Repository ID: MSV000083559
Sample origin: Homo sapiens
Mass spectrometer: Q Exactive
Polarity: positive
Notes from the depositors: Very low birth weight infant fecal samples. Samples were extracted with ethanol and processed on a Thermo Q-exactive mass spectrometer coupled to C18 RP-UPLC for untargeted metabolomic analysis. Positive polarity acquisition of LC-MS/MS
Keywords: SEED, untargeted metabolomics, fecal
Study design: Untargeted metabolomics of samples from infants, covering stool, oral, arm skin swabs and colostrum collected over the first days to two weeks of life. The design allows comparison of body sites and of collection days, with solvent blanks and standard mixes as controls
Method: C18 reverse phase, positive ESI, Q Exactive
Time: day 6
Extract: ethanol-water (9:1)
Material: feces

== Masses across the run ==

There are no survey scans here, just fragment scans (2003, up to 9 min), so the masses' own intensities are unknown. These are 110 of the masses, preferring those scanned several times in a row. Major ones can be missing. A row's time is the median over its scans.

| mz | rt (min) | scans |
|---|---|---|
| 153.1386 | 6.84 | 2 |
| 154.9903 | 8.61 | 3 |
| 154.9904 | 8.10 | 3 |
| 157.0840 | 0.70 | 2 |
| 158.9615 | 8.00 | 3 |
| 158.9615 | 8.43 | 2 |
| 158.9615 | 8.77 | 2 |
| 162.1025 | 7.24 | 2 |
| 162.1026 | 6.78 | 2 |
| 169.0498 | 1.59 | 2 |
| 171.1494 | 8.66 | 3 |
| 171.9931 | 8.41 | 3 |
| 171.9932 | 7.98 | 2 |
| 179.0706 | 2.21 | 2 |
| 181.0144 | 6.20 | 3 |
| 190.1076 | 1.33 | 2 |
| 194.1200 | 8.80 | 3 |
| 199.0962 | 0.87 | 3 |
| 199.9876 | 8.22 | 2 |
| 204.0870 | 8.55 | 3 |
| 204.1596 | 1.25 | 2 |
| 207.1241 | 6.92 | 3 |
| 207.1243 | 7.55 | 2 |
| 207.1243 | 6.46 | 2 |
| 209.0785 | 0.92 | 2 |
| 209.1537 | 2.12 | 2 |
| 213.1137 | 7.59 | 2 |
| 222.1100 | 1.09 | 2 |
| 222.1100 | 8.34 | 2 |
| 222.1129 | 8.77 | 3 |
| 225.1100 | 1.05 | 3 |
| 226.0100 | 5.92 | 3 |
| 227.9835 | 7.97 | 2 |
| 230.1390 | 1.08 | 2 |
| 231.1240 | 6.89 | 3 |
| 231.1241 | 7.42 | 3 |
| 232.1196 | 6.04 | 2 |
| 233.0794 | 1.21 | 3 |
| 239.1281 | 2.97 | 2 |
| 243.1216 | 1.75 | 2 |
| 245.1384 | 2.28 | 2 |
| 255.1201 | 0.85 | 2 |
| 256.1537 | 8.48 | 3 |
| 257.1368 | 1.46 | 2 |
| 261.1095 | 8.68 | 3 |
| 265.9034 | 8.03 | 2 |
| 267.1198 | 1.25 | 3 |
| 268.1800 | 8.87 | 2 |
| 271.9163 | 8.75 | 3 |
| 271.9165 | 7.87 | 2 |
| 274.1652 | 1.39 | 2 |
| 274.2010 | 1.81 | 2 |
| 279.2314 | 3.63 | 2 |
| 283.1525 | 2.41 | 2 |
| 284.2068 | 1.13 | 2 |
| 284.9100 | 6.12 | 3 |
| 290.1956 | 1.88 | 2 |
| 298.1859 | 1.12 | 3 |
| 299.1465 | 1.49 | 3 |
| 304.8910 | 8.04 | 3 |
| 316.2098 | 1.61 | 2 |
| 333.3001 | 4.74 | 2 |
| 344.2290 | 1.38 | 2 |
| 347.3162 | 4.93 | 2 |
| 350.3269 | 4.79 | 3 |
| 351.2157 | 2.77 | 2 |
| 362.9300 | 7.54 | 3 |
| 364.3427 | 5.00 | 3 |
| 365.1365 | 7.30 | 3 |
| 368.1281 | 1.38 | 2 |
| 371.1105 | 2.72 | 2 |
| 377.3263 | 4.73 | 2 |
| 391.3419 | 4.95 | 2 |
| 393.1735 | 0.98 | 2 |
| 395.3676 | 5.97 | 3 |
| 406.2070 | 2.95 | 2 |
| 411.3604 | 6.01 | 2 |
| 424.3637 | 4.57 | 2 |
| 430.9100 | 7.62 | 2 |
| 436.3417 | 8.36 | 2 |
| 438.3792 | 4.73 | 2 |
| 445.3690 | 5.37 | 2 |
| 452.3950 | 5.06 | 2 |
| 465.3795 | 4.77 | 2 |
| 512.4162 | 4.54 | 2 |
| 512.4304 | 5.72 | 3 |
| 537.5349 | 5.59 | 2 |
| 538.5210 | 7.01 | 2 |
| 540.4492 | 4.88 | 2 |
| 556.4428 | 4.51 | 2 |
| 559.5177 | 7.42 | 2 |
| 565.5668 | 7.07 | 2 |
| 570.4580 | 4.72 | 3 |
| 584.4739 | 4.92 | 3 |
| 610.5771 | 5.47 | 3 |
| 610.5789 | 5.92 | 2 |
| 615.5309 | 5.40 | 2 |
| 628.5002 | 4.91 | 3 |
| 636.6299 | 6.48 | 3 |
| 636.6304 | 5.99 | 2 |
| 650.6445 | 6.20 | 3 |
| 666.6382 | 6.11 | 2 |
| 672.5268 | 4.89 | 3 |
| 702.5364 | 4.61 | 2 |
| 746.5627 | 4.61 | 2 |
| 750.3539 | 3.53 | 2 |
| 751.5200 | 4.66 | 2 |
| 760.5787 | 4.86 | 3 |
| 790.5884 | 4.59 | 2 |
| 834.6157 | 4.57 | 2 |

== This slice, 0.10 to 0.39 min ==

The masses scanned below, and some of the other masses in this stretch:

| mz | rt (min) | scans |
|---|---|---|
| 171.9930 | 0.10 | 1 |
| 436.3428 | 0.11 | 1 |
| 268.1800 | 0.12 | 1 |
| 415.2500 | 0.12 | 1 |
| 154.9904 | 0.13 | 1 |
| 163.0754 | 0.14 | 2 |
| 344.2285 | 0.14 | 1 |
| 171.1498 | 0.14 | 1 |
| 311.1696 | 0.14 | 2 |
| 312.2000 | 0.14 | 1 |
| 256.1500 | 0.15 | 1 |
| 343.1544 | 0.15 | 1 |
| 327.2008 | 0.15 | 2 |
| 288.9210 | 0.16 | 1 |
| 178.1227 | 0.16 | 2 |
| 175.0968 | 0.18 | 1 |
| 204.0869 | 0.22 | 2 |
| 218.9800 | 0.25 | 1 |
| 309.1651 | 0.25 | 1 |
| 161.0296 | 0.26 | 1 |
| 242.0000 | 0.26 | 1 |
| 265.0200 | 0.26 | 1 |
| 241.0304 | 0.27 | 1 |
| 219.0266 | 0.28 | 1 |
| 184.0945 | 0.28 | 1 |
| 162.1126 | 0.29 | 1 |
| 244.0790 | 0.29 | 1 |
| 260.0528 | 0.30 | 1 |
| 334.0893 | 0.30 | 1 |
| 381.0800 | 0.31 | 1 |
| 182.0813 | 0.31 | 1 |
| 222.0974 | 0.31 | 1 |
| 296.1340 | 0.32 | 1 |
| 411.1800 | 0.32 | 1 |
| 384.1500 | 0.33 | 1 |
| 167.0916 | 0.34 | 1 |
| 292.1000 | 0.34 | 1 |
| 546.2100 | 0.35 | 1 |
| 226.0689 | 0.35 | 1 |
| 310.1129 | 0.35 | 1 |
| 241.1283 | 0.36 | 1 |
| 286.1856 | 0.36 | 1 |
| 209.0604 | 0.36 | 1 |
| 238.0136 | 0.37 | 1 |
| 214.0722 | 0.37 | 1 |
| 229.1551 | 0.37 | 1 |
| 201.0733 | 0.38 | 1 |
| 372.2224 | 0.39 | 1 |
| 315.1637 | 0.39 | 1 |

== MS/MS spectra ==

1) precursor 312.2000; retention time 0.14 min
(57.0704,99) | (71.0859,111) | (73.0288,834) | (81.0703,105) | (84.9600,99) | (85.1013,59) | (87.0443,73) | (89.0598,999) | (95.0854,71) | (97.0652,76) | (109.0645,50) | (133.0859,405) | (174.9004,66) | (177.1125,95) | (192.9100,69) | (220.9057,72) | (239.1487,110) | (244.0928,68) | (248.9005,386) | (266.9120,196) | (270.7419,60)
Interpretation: Ion C13H30NO7+, likely [M+NH4]+ of C13H26O7; structure open.
Peak assignments: 239.1487 C10H23O6+ loss of C3H7NO; 177.1125 C8H17O4+ loss of C5H13NO3; 133.0859 C6H13O3+ loss of C7H17NO4; 109.0645 C7H9O+; 97.0652 C6H9O+; 95.0854 C7H11+; 89.0598 C4H9O2+; 87.0443 C4H7O2+; 85.1013 C6H13+; 81.0703 C6H9+; 73.0288 C3H5O2+; 71.0859 C5H11+; 57.0704 C4H9+
Chance of each structure for C13H26O7 [M+NH4]+: 0.17 O=CCCOCCOCCOCCOCCOCCO (in silico); 0.06 OCCOCCOCCOCCOCCOCC1CO1; 0.77 other

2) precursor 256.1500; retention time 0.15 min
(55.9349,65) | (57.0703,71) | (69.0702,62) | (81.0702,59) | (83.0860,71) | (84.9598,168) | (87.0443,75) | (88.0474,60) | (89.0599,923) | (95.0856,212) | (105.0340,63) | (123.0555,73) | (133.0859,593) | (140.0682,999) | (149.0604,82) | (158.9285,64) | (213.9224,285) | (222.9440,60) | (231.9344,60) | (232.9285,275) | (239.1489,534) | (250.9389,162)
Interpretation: By mass alone: 123.0555 C6H7N2O+, 89.0599 C4H9O2+, 83.0860 C6H11+, 81.0702 C6H9+, 69.0702 C5H9+, 57.0703 C4H9+. No confident formula. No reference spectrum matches.

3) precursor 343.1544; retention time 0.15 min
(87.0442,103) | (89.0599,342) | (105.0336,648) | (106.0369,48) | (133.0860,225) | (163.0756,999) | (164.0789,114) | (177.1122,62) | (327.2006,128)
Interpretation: Tentatively Di(propylene glycol) dibenzoate, CC(COCC(C)OC(=O)c1ccccc1)OC(=O)c1ccccc1 (C20H22O5, [M+H]+). Class: Benzene and substituted derivatives.
Peak assignments: 163.0756 C10H11O2+ loss of C10H12O3; 105.0336 C7H5O+; 87.0442 C4H7O2+
Chance of each structure for C20H22O5 [M+H]+: 0.58 Di(propylene glycol) dibenzoate, CC(COCC(C)OC(=O)c1ccccc1)OC(=O)c1ccccc1; 0.11 2-(2-benzoyloxypropoxy)propyl benzoate, CC(COC(=O)c1ccccc1)OCC(C)OC(=O)c1ccccc1; 0.10 3-(3-benzoyloxypropoxy)propyl benzoate, O=C(OCCCOCCCOC(=O)c1ccccc1)c1ccccc1; 0.09 2-(1-benzoyloxypropan-2-yloxy)propyl benzoate, CC(COC(=O)c1ccccc1)OC(C)COC(=O)c1ccccc1; 0.12 other

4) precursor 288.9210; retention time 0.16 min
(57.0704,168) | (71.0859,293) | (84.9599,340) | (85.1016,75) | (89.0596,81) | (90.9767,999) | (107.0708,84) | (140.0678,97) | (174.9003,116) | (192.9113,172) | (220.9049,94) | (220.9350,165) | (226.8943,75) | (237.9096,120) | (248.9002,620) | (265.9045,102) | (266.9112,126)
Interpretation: Reads as inorganic or metal-containing ion.

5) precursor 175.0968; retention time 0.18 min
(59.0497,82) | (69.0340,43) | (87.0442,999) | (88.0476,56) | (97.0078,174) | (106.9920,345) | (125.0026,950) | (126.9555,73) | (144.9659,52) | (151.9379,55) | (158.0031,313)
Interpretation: Ion C8H15O4+, likely [M+H]+ of C8H14O4; structure open. Much of the strong signal is not assigned to this ion.

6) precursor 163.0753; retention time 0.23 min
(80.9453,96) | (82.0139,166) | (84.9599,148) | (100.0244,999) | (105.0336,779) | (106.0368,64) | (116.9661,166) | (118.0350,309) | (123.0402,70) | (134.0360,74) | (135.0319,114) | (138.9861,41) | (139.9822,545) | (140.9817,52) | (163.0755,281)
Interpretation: Tentative composition C10H11O2+. Possibly formed in the source. Much of the strong signal is not assigned to this ion.

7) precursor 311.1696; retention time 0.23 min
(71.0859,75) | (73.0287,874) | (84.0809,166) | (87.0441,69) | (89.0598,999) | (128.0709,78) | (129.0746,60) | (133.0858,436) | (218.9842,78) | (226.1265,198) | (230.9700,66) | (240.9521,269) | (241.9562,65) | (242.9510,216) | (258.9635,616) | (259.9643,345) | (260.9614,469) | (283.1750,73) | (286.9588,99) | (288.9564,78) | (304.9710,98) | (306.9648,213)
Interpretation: By mass alone: 128.0709 C6H10NO2+, 89.0598 C4H9O2+, 87.0441 C4H7O2+, 84.0809 C5H10N+, 73.0287 C3H5O2+, 71.0859 C5H11+. No confident formula. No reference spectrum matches.

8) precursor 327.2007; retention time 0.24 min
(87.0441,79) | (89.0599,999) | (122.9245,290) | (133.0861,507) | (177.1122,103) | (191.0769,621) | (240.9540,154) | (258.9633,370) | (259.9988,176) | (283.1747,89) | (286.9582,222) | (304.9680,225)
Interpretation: Tentative composition C14H31O8+. This scan alone may not settle the call.

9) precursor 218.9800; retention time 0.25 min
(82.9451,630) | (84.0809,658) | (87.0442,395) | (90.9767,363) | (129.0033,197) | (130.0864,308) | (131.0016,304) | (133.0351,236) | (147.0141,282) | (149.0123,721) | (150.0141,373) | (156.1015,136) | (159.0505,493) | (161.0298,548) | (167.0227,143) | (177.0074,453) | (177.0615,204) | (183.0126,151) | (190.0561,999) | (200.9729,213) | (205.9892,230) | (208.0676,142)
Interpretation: Reads as inorganic or metal-containing ion. This scan alone may not settle the call.

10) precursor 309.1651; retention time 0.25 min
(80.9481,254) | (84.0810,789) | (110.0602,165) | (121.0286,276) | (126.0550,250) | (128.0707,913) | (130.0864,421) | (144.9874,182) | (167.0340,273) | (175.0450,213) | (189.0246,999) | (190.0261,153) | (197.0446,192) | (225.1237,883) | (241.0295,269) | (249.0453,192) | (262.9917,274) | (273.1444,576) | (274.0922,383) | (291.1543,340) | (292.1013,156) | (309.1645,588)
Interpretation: The ion is C12H25N2O7+. Class: Carboxylic acids and derivatives.
Peak assignments: 309.1645 precursor; 291.1543 C12H23N2O6+ loss of H2O; 273.1444 C12H21N2O5+ loss of 2 H2O; 225.1237 C11H17N2O3+; 167.0340 C8H7O4+; 144.9874 C3HN2O5+; 130.0864 C6H12NO2+ loss of C6H13NO5; 128.0707 C6H10NO2+ loss of C6H15NO5; 126.0550 C6H8NO2+; 121.0286 C7H5O2+; 110.0602 C6H8NO+; 84.0810 C5H10N+

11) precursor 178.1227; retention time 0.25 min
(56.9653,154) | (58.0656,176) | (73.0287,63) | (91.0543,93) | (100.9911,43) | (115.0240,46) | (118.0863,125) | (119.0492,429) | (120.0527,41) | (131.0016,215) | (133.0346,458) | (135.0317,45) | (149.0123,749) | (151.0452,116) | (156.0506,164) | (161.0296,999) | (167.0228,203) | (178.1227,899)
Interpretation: Tentative composition C11H16NO+. Much of the strong signal is not assigned to this ion.

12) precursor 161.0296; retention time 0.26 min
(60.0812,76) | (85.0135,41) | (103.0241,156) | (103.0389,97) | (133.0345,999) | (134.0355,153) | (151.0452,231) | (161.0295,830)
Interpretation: Likely magnesium adduct ion: MgC4H9O5+.

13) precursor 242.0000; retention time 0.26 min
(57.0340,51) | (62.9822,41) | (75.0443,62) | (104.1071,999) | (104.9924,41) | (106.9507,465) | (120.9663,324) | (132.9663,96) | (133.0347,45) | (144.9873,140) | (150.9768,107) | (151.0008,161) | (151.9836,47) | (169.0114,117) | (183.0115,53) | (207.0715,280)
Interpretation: Reads as inorganic or metal-containing ion. This scan alone may not settle the call.

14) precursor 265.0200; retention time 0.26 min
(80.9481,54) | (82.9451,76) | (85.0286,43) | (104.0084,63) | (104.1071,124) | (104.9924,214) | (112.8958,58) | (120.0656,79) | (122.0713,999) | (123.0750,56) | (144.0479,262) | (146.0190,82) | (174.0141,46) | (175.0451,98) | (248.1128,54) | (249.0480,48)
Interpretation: Reads as inorganic or metal-containing ion. This scan alone may not settle the call.

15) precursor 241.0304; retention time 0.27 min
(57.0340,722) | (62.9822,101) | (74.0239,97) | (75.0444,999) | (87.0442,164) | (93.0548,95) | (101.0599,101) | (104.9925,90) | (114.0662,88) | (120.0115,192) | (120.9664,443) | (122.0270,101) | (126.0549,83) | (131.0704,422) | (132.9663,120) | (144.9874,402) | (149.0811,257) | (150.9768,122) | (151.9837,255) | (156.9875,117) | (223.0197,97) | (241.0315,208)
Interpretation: By mass alone: 101.0599 C5H9O2+, 87.0442 C4H7O2+, 75.0444 C3H7O2+. No confident formula. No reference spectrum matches.

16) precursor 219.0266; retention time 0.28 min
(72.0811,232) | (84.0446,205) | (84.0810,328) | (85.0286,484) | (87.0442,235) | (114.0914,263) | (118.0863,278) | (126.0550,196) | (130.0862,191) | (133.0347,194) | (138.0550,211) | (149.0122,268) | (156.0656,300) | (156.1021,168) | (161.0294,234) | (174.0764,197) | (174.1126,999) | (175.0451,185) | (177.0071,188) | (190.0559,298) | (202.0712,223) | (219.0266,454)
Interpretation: By mass alone: 85.0286 C4H5O2+, 84.0446 C4H6NO+. No confident formula. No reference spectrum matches.

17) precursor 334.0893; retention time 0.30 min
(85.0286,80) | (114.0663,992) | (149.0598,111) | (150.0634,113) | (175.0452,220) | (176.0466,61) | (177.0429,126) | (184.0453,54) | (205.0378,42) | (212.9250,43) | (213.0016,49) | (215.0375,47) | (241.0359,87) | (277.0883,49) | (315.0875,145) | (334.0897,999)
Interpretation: Tentative composition C11H21KNO8+. Another ion of the same compound would help confirm this.

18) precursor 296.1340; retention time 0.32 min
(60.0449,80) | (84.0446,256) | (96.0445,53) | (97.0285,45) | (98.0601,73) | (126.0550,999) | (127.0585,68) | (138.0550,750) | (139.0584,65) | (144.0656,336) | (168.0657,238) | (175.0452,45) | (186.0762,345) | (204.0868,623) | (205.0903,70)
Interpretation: Ion C11H22NO8+, likely [M+H]+ of C11H21NO8; structure open. Class: Organooxygen compounds.
Peak assignments: 204.0868 C8H14NO5+ loss of C3H8O3; 186.0762 C8H12NO4+; 168.0657 C8H10NO3+; 144.0656 C6H10NO3+ loss of C5H12O5; 138.0550 C7H8NO2+; 126.0550 C6H8NO2+; 98.0601 C5H8NO+ loss of C6H14O7; 97.0285 C5H5O2+; 96.0445 C5H6NO+; 84.0446 C4H6NO+; 60.0449 C2H6NO+

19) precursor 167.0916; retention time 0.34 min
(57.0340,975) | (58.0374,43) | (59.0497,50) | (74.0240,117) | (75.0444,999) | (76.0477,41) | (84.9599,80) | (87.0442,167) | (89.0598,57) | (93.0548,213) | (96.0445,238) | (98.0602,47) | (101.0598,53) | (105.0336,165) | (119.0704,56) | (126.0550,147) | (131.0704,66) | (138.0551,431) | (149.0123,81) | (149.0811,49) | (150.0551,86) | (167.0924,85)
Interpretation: Tentatively Diglycerol, OCC(O)COCC(O)CO (C6H14O5, [M+H]+). Class: Glycerolipids.
Peak assignments: 167.0924 precursor; 149.0811 C6H13O4+ loss of H2O; 131.0704 C6H11O3+ loss of 2 H2O; 119.0704 C5H11O3+ loss of CH4O2; 101.0598 C5H9O2+; 93.0548 C3H9O3+ loss of C3H6O2; 89.0598 C4H9O2+ loss of C2H6O3; 87.0442 C4H7O2+; 75.0444 C3H7O2+ loss of C3H8O3; 59.0497 C3H7O+ loss of C3H8O4; 57.0340 C3H5O+
Chance of each structure for C6H14O5 [M+H]+: 0.69 Diglycerol, OCC(O)COCC(O)CO; 0.31 other

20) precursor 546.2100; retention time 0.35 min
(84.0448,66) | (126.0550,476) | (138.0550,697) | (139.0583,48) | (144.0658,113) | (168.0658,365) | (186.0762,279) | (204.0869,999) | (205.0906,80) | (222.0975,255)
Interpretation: By mass alone: 168.0658 C8H10NO3+, 144.0658 C6H10NO3+, 138.0550 C7H8NO2+, 126.0550 C6H8NO2+, 84.0448 C4H6NO+. No confident formula. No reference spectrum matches.

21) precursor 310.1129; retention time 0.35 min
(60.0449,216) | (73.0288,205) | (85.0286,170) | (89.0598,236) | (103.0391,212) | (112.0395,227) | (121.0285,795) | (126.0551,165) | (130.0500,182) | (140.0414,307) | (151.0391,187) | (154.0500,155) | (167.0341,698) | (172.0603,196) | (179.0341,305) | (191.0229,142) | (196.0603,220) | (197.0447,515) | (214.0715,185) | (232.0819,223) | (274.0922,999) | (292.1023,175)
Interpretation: N-acetylneuraminate, C11H19NO9, [M+H]+, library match (level 2). SMILES OC1(C(=O)O)CC(O)C(NC(C)=O)C(C(O)C(O)CO)O1 Could also be Aceneuramic acid (CC(=O)NC(C(O)CC(=O)C(=O)O)C(O)C(O)C(O)CO). Belongs to Organic oxygen compounds > Organooxygen compounds.
Peak assignments: 292.1023 C11H18NO8+ loss of H2O; 274.0922 C11H16NO7+ loss of 2 H2O; 232.0819 C9H14NO6+ loss of C2H6O3; 214.0715 C9H12NO5+; 197.0447 C9H9O5+; 196.0603 C9H10NO4+; 179.0341 C9H7O4+; 172.0603 C7H10NO4+ loss of C4H10O5; 167.0341 C8H7O4+; 154.0500 C7H8NO3+; 151.0391 C8H7O3+; 130.0500 C5H8NO3+ loss of C6H12O6; 126.0551 C6H8NO2+ loss of C5H12O7; 121.0285 C7H5O2+; 112.0395 C5H6NO2+ loss of C6H14O7; 103.0391 C4H7O3+; 85.0286 C4H5O2+; 60.0449 C2H6NO+

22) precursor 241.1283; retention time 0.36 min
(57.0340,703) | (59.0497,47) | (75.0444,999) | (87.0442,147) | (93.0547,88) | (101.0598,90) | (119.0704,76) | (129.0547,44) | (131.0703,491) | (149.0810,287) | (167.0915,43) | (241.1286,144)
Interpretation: The ion is C9H21O7+. Class: Glycerolipids.
Peak assignments: 241.1286 precursor; 167.0915 C6H15O5+ loss of C3H6O2; 149.0810 C6H13O4+ loss of C3H8O3; 131.0703 C6H11O3+; 129.0547 C6H9O3+; 119.0704 C5H11O3+ loss of C4H10O4; 101.0598 C5H9O2+; 93.0547 C3H9O3+ loss of C6H12O4; 87.0442 C4H7O2+; 75.0444 C3H7O2+ loss of C6H14O5; 59.0497 C3H7O+ loss of C6H14O6; 57.0340 C3H5O+

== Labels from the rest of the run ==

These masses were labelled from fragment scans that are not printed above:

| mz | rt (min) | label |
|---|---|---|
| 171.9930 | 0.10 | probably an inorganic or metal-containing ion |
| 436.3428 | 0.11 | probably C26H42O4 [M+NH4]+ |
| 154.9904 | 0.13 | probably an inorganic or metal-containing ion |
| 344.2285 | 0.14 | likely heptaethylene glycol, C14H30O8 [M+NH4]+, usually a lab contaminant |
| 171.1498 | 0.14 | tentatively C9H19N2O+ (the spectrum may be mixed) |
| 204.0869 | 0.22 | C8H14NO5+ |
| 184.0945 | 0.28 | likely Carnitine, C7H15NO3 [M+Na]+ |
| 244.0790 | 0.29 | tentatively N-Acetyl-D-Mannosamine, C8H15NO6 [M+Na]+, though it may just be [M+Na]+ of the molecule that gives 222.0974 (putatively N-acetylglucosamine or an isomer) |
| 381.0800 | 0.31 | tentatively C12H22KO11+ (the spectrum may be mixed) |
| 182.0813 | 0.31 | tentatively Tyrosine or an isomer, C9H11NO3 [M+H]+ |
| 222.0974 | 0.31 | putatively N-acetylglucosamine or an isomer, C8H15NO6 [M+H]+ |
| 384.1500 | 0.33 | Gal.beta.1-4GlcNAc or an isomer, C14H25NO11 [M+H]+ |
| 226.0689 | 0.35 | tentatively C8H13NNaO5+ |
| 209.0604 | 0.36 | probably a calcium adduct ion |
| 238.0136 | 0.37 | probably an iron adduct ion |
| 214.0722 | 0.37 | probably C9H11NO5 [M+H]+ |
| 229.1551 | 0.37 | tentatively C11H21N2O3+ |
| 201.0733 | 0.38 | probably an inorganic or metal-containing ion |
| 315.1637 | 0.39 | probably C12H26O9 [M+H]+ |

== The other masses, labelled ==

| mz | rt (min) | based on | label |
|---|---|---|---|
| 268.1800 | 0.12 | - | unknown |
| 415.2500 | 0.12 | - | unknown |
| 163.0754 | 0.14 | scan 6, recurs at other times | tentatively C10H11O2+ (the spectrum may be mixed) (perhaps background, or a peak's tail) |
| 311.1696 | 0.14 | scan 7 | unknown |
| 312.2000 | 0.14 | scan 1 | probably C13H26O7 [M+NH4]+ |
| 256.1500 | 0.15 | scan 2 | unknown |
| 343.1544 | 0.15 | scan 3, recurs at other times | tentatively Di(propylene glycol) dibenzoate, C20H22O5 [M+H]+, usually a lab contaminant (perhaps background, or a peak's tail) |
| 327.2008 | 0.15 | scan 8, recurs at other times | tentatively C14H31O8+ (perhaps background, or a peak's tail) |
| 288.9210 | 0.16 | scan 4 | probably an inorganic or metal-containing ion |
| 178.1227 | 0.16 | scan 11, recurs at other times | tentatively C11H16NO+ (the spectrum may be mixed) (perhaps background, or a peak's tail) |
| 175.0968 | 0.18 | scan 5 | probably C8H14O4 [M+H]+ (the spectrum may be mixed) |
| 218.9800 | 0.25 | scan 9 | probably an inorganic or metal-containing ion |
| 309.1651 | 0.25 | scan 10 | C12H25N2O7+ |
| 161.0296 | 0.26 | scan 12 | probably a magnesium adduct ion |
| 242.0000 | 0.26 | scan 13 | probably an inorganic or metal-containing ion |
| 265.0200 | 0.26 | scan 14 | probably an inorganic or metal-containing ion |
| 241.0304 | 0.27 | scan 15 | unknown |
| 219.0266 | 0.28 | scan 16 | unknown |
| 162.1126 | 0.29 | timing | probably [M+H]+ of the molecule that gives 184.0945 (likely Carnitine) |
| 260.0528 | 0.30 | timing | probably [M+K]+ of the molecule that gives 222.0974 (putatively N-acetylglucosamine or an isomer) |
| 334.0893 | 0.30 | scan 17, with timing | probably [M+K]+ of the molecule that gives 296.1340 (C11H21NO8) |
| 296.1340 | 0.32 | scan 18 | probably C11H21NO8 [M+H]+ |
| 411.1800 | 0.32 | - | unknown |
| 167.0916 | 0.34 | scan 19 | tentatively Diglycerol, C6H14O5 [M+H]+ |
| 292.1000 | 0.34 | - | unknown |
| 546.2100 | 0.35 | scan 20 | unknown |
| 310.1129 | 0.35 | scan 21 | putatively N-acetylneuraminate or an isomer, C11H19NO9 [M+H]+ |
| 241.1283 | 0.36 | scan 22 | C9H21O7+ |
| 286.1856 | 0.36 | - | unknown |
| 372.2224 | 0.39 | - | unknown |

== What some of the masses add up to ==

- At 0.28 min, 2 masses probably come from one molecule, likely Carnitine (C7H15NO3): 184.0945 [M+Na]+ and 162.1126 [M+H]+.
- At 0.31 min, 2 masses probably come from one molecule, putatively N-acetylglucosamine or an isomer (C8H15NO6): 222.0974 [M+H]+ and 260.0528 [M+K]+.
- At 0.32 min, 2 masses probably come from one molecule, C11H21NO8: 296.1340 [M+H]+ and 334.0893 [M+K]+.